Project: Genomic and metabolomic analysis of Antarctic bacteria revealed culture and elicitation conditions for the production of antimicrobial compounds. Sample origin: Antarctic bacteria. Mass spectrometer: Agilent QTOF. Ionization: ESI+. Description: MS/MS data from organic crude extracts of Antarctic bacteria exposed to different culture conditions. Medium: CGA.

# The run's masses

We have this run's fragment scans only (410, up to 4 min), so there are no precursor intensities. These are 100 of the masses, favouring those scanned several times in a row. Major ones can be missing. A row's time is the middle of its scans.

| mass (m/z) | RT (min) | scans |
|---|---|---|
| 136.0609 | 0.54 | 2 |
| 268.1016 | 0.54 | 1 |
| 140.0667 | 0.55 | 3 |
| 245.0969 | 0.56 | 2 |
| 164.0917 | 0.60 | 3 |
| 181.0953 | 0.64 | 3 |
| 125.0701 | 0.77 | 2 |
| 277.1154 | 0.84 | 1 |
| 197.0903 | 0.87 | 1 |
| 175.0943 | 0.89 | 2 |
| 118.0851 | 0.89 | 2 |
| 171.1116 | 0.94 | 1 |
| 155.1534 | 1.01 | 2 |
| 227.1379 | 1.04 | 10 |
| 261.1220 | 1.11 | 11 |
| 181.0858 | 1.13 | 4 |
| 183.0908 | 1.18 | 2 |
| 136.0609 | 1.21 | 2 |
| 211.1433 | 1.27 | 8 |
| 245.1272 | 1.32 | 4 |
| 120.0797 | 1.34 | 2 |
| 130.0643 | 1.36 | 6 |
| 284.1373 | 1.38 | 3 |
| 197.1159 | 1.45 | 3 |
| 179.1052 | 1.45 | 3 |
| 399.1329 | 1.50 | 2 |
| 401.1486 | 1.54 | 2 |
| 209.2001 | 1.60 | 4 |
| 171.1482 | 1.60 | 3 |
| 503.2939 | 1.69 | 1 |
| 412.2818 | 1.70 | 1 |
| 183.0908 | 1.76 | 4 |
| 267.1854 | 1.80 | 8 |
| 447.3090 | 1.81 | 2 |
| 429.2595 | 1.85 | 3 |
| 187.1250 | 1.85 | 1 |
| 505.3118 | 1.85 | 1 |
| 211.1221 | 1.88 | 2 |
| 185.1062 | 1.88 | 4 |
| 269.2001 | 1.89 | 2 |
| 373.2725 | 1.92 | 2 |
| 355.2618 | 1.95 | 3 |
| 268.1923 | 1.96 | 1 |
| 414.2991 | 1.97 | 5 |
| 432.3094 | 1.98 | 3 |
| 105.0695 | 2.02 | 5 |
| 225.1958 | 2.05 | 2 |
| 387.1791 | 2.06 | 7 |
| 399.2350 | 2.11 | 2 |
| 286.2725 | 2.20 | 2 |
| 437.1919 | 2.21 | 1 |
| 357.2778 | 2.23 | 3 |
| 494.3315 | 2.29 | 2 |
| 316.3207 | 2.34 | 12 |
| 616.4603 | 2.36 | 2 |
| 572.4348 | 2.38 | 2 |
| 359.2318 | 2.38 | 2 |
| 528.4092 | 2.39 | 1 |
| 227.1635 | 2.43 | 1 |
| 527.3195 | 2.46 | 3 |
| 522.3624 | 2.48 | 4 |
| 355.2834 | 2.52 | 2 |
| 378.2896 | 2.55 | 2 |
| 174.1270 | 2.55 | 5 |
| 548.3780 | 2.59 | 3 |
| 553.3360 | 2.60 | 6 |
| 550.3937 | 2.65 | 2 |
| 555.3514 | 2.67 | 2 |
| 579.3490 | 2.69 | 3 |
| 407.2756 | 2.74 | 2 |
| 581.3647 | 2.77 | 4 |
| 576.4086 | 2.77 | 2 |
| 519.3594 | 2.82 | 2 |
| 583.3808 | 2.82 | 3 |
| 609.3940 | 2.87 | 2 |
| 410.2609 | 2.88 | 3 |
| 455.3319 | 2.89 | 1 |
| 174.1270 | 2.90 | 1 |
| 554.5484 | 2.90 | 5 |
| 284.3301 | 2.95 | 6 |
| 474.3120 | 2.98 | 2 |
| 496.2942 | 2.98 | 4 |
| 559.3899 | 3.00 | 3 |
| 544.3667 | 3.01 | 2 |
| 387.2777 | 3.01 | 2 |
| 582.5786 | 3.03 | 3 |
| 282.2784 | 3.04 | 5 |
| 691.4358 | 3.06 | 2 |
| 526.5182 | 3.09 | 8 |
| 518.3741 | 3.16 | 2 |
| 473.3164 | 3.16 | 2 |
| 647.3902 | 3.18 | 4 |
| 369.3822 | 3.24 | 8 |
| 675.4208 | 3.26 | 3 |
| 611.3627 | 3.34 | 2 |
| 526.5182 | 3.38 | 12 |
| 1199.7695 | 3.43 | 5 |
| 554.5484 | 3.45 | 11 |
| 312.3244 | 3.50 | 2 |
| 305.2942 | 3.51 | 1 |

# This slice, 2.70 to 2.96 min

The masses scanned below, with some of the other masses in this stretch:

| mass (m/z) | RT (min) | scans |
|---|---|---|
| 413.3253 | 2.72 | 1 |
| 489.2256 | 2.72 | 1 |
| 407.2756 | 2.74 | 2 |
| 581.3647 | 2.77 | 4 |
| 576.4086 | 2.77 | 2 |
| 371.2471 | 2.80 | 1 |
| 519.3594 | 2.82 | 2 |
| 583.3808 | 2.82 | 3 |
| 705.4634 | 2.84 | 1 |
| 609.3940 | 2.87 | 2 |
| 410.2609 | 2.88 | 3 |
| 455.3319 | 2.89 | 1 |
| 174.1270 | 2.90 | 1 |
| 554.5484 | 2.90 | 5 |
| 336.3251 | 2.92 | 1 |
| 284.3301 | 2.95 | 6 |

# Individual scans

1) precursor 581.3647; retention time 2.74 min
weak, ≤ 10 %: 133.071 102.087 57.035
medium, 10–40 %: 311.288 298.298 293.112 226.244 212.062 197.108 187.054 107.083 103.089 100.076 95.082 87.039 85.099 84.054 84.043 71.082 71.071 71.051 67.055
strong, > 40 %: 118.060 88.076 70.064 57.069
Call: Fragments with one fitting formula: 88.076 C4H10NO+, 85.099 C6H13+, 84.054 C3H6N3+, 70.064 C4H8N+, 67.055 C5H7+, 57.069 C4H9+. Commonly read as 70.064 (proline immonium), though other structures fit.

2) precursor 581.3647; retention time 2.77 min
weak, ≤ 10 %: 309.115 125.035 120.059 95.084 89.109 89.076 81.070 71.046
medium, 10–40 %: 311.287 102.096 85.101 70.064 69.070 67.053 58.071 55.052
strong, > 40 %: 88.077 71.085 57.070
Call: Fragments with one fitting formula: 85.101 C6H13+, 81.070 C6H9+, 71.085 C5H11+, 70.064 C4H8N+, 69.070 C5H9+, 57.070 C4H9+.

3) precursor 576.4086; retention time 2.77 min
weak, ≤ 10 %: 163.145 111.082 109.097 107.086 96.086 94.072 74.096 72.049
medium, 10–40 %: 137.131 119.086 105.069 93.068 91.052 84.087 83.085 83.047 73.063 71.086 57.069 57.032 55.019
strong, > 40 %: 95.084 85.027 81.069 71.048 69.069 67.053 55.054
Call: Likely formula C30H54O9 ([M+NH4]+, ion C30H58NO9+). Estimated probability 0.86.
Peaks: 137.131 C10H17+; 119.086 C9H11+; 107.086 C8H11+; 105.069 C8H9+; 95.084 C7H11+; 93.068 C7H9+; 91.052 C7H7+; 85.027 C4H5O2+; 83.085 C6H11+; 83.047 C5H7O+; 81.069 C6H9+; 73.063 C4H9O+; 71.086 C5H11+; 71.048 C4H7O+; 69.069 C5H9+; 67.053 C5H7+; 57.069 C4H9+; 57.032 C3H5O+; 55.054 C4H7+; 55.019 C3H3O+

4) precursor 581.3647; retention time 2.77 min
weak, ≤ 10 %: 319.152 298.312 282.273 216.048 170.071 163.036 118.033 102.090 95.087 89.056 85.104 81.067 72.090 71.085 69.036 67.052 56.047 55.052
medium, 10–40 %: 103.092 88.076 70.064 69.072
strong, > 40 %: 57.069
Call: Elutes with scan 3, and the two masses fit one molecule, C30H54O9, as [M+NH4]+ there and [M+Na]+ here. Going by this scan only: Fragments with one fitting formula: 88.076 C4H10NO+, 70.064 C4H8N+, 57.069 C4H9+. Commonly read as 70.064 (proline immonium), though other structures fit.

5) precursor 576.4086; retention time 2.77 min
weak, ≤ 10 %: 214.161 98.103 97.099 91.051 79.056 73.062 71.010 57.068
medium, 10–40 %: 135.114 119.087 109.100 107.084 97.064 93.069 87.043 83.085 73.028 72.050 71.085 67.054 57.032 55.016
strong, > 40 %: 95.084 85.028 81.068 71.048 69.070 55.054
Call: Likely formula C30H54O9 ([M+NH4]+, ion C30H58NO9+). Estimated probability 0.86.
Peaks: 119.087 C9H11+; 109.100 C8H13+; 107.084 C8H11+; 97.064 C6H9O+; 95.084 C7H11+; 93.069 C7H9+; 87.043 C4H7O2+; 85.028 C4H5O2+; 83.085 C6H11+; 81.068 C6H9+; 73.028 C3H5O2+; 71.085 C5H11+; 71.048 C4H7O+; 69.070 C5H9+; 67.054 C5H7+; 57.068 C4H9+; 57.032 C3H5O+; 55.054 C4H7+

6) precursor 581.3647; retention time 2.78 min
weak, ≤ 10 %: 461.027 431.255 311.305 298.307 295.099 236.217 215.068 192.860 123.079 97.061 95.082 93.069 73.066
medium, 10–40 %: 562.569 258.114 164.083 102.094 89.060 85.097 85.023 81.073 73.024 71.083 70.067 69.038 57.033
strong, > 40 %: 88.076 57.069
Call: Comes out with scan 3, and together they fit one molecule, C30H54O9, as [M+NH4]+ there and [M+Na]+ here. From this scan alone: Fragments with one fitting formula: 89.060 C4H9O2+, 88.076 C4H10NO+, 73.066 C4H9O+, 57.069 C4H9+, 57.033 C3H5O+. Commonly read as 89.060 (polyethylene glycol unit), though other structures fit.

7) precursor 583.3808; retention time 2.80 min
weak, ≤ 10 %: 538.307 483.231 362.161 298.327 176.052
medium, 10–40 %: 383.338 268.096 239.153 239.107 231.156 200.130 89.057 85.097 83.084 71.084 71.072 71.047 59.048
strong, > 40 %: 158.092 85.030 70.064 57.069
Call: Fragments with one fitting formula: 83.084 C6H11+, 71.084 C5H11+, 70.064 C4H8N+, 59.048 C3H7O+, 57.069 C4H9+. Commonly read as 70.064 (proline immonium), though other structures fit.

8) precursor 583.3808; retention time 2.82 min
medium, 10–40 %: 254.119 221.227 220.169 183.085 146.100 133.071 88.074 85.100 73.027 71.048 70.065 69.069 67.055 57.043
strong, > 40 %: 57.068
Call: Fragments with one fitting formula: 88.074 C4H10NO+, 85.100 C6H13+, 73.027 C3H5O2+, 70.065 C4H8N+, 69.069 C5H9+, 67.055 C5H7+, 57.068 C4H9+, 57.043 C2H5N2+. Commonly read as 70.065 (proline immonium), though other structures fit.

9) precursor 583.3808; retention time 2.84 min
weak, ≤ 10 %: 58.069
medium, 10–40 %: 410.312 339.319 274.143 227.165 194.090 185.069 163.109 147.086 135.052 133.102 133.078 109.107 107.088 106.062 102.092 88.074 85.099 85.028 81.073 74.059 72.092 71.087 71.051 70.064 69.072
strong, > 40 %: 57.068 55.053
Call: Fragments with one fitting formula: 74.059 C3H8NO+, 70.064 C4H8N+, 57.068 C4H9+, 55.053 C4H7+.

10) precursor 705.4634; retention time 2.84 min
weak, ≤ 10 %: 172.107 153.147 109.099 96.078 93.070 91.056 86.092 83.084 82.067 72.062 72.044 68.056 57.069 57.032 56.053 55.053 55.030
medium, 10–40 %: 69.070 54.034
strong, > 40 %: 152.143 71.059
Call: Fragments with one fitting formula: 83.084 C6H11+, 72.044 C3H6NO+, 71.059 C3H7N2+, 69.070 C5H9+, 57.069 C4H9+, 57.032 C3H5O+, 55.053 C4H7+, 54.034 C3H4N+.

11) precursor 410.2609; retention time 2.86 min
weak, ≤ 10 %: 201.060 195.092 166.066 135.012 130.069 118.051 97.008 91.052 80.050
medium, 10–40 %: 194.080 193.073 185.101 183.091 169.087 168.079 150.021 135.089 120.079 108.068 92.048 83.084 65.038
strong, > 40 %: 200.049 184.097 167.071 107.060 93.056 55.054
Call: Tentative composition C25H36N3S+. Estimated probability 0.78.
Peaks: 195.092 C13H11N2+; 183.091 C12H11N2+; 168.079 C12H10N+; 166.066 C12H8N+; 130.069 C6H12NS+; 120.079 C8H10N+; 107.060 C6H7N2+; 92.048 C6H6N+; 83.084 C6H11+; 80.050 C5H6N+; 65.038 C5H5+; 55.054 C4H7+

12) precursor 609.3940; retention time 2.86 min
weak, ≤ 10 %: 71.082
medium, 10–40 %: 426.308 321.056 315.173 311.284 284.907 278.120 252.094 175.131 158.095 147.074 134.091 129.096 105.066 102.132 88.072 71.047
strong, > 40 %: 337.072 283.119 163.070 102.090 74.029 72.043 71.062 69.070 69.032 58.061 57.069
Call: Fragments with one fitting formula: 72.043 C3H6NO+, 69.070 C5H9+, 57.069 C4H9+.

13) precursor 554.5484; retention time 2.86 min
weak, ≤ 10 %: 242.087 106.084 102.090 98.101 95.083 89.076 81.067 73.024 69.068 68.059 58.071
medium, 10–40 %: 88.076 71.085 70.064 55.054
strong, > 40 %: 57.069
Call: Tentative composition C35H72NO3+. Estimated probability 0.88.
Peaks: 71.085 C5H11+; 57.069 C4H9+; 55.054 C4H7+

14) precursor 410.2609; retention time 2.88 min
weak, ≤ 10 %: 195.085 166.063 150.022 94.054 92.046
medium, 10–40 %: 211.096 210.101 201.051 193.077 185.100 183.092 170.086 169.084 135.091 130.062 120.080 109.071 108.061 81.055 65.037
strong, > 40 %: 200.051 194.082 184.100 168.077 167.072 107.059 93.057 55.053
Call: Tentative composition C25H36N3S+. Estimated probability 0.78.
Peaks: 210.101 C13H12N3+; 200.051 C12H10NS+; 193.077 C13H9N2+; 183.092 C12H11N2+; 135.091 C8H11N2+; 120.080 C8H10N+; 107.059 C6H7N2+; 55.053 C4H7+

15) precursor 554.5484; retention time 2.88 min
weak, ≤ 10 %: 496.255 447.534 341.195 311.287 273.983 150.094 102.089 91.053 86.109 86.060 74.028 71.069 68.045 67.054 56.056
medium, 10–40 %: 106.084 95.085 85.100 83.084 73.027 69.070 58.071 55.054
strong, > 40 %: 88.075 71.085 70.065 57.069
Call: Tentative composition C35H72NO3+. Estimated probability 0.88.
Peaks: 95.085 C7H11+; 91.053 C7H7+; 85.100 C6H13+; 83.084 C6H11+; 73.027 C3H5O2+; 71.085 C5H11+; 69.070 C5H9+; 67.054 C5H7+; 57.069 C4H9+; 55.054 C4H7+

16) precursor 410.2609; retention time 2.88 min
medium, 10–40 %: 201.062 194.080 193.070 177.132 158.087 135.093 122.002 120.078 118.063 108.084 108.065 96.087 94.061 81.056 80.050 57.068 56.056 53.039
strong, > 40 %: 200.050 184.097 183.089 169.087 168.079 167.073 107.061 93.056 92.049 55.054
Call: Tentative composition C25H36N3S+. Estimated probability 0.78.
Peaks: 168.079 C12H10N+; 135.093 C8H11N2+; 118.063 C8H8N+; 107.061 C6H7N2+; 92.049 C6H6N+; 80.050 C5H6N+; 57.068 C4H9+; 55.054 C4H7+; 53.039 C4H5+

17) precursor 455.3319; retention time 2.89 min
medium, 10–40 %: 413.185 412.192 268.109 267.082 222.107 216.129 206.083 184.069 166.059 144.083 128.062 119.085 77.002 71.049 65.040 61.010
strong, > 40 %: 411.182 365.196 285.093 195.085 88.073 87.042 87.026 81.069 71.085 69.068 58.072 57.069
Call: Fragments with one fitting formula: 71.085 C5H11+, 65.040 C5H5+, 57.069 C4H9+.

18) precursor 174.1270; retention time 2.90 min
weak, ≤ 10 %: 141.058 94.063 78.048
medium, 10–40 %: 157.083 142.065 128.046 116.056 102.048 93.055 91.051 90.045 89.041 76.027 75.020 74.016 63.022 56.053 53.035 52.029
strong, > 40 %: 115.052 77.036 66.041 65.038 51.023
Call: Ion formula C12H16N+; adduct and structure open. This scan alone may not settle the call. Much of the strong signal is not assigned to this ion.

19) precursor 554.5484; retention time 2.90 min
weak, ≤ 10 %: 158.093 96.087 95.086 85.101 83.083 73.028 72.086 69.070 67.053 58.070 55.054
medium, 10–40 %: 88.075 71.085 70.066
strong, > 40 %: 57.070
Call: Tentative composition C35H72NO3+. Estimated probability 0.88.
Peaks: 95.086 C7H11+; 85.101 C6H13+; 73.028 C3H5O2+; 71.085 C5H11+; 67.053 C5H7+; 57.070 C4H9+; 55.054 C4H7+

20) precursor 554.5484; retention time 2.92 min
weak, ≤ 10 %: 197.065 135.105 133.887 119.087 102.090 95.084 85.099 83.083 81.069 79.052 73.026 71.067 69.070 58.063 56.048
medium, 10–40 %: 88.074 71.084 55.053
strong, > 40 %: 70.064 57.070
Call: Tentative composition C35H72NO3+. Estimated probability 0.88.
Peaks: 95.084 C7H11+; 85.099 C6H13+; 81.069 C6H9+; 71.084 C5H11+; 69.070 C5H9+; 57.070 C4H9+; 55.053 C4H7+

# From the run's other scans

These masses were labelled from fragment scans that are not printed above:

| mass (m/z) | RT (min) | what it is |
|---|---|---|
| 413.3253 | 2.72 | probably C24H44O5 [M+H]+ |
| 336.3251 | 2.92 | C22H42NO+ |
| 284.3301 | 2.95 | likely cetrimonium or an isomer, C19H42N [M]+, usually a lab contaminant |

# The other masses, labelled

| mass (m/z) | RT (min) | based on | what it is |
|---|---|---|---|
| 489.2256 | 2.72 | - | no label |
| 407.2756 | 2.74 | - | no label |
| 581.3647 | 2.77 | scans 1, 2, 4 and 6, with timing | probably [M+Na]+ of the molecule that gives 576.4086 (C30H54O9) |
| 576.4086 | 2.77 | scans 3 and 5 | probably C30H54O9 [M+NH4]+ |
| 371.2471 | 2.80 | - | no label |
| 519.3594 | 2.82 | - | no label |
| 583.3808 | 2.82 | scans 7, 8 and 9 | no label |
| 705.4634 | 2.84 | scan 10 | no label |
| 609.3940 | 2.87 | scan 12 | no label |
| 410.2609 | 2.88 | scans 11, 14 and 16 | tentatively C25H36N3S+ |
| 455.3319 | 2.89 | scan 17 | no label |
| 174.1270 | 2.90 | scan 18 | probably C12H16N+ (the spectrum may be mixed) |
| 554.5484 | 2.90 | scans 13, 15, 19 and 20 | tentatively C35H72NO3+ |

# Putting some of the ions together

- At 2.77 min, 2 masses probably come from one molecule, C30H54O9: 576.4086 [M+NH4]+ and 581.3647 [M+Na]+.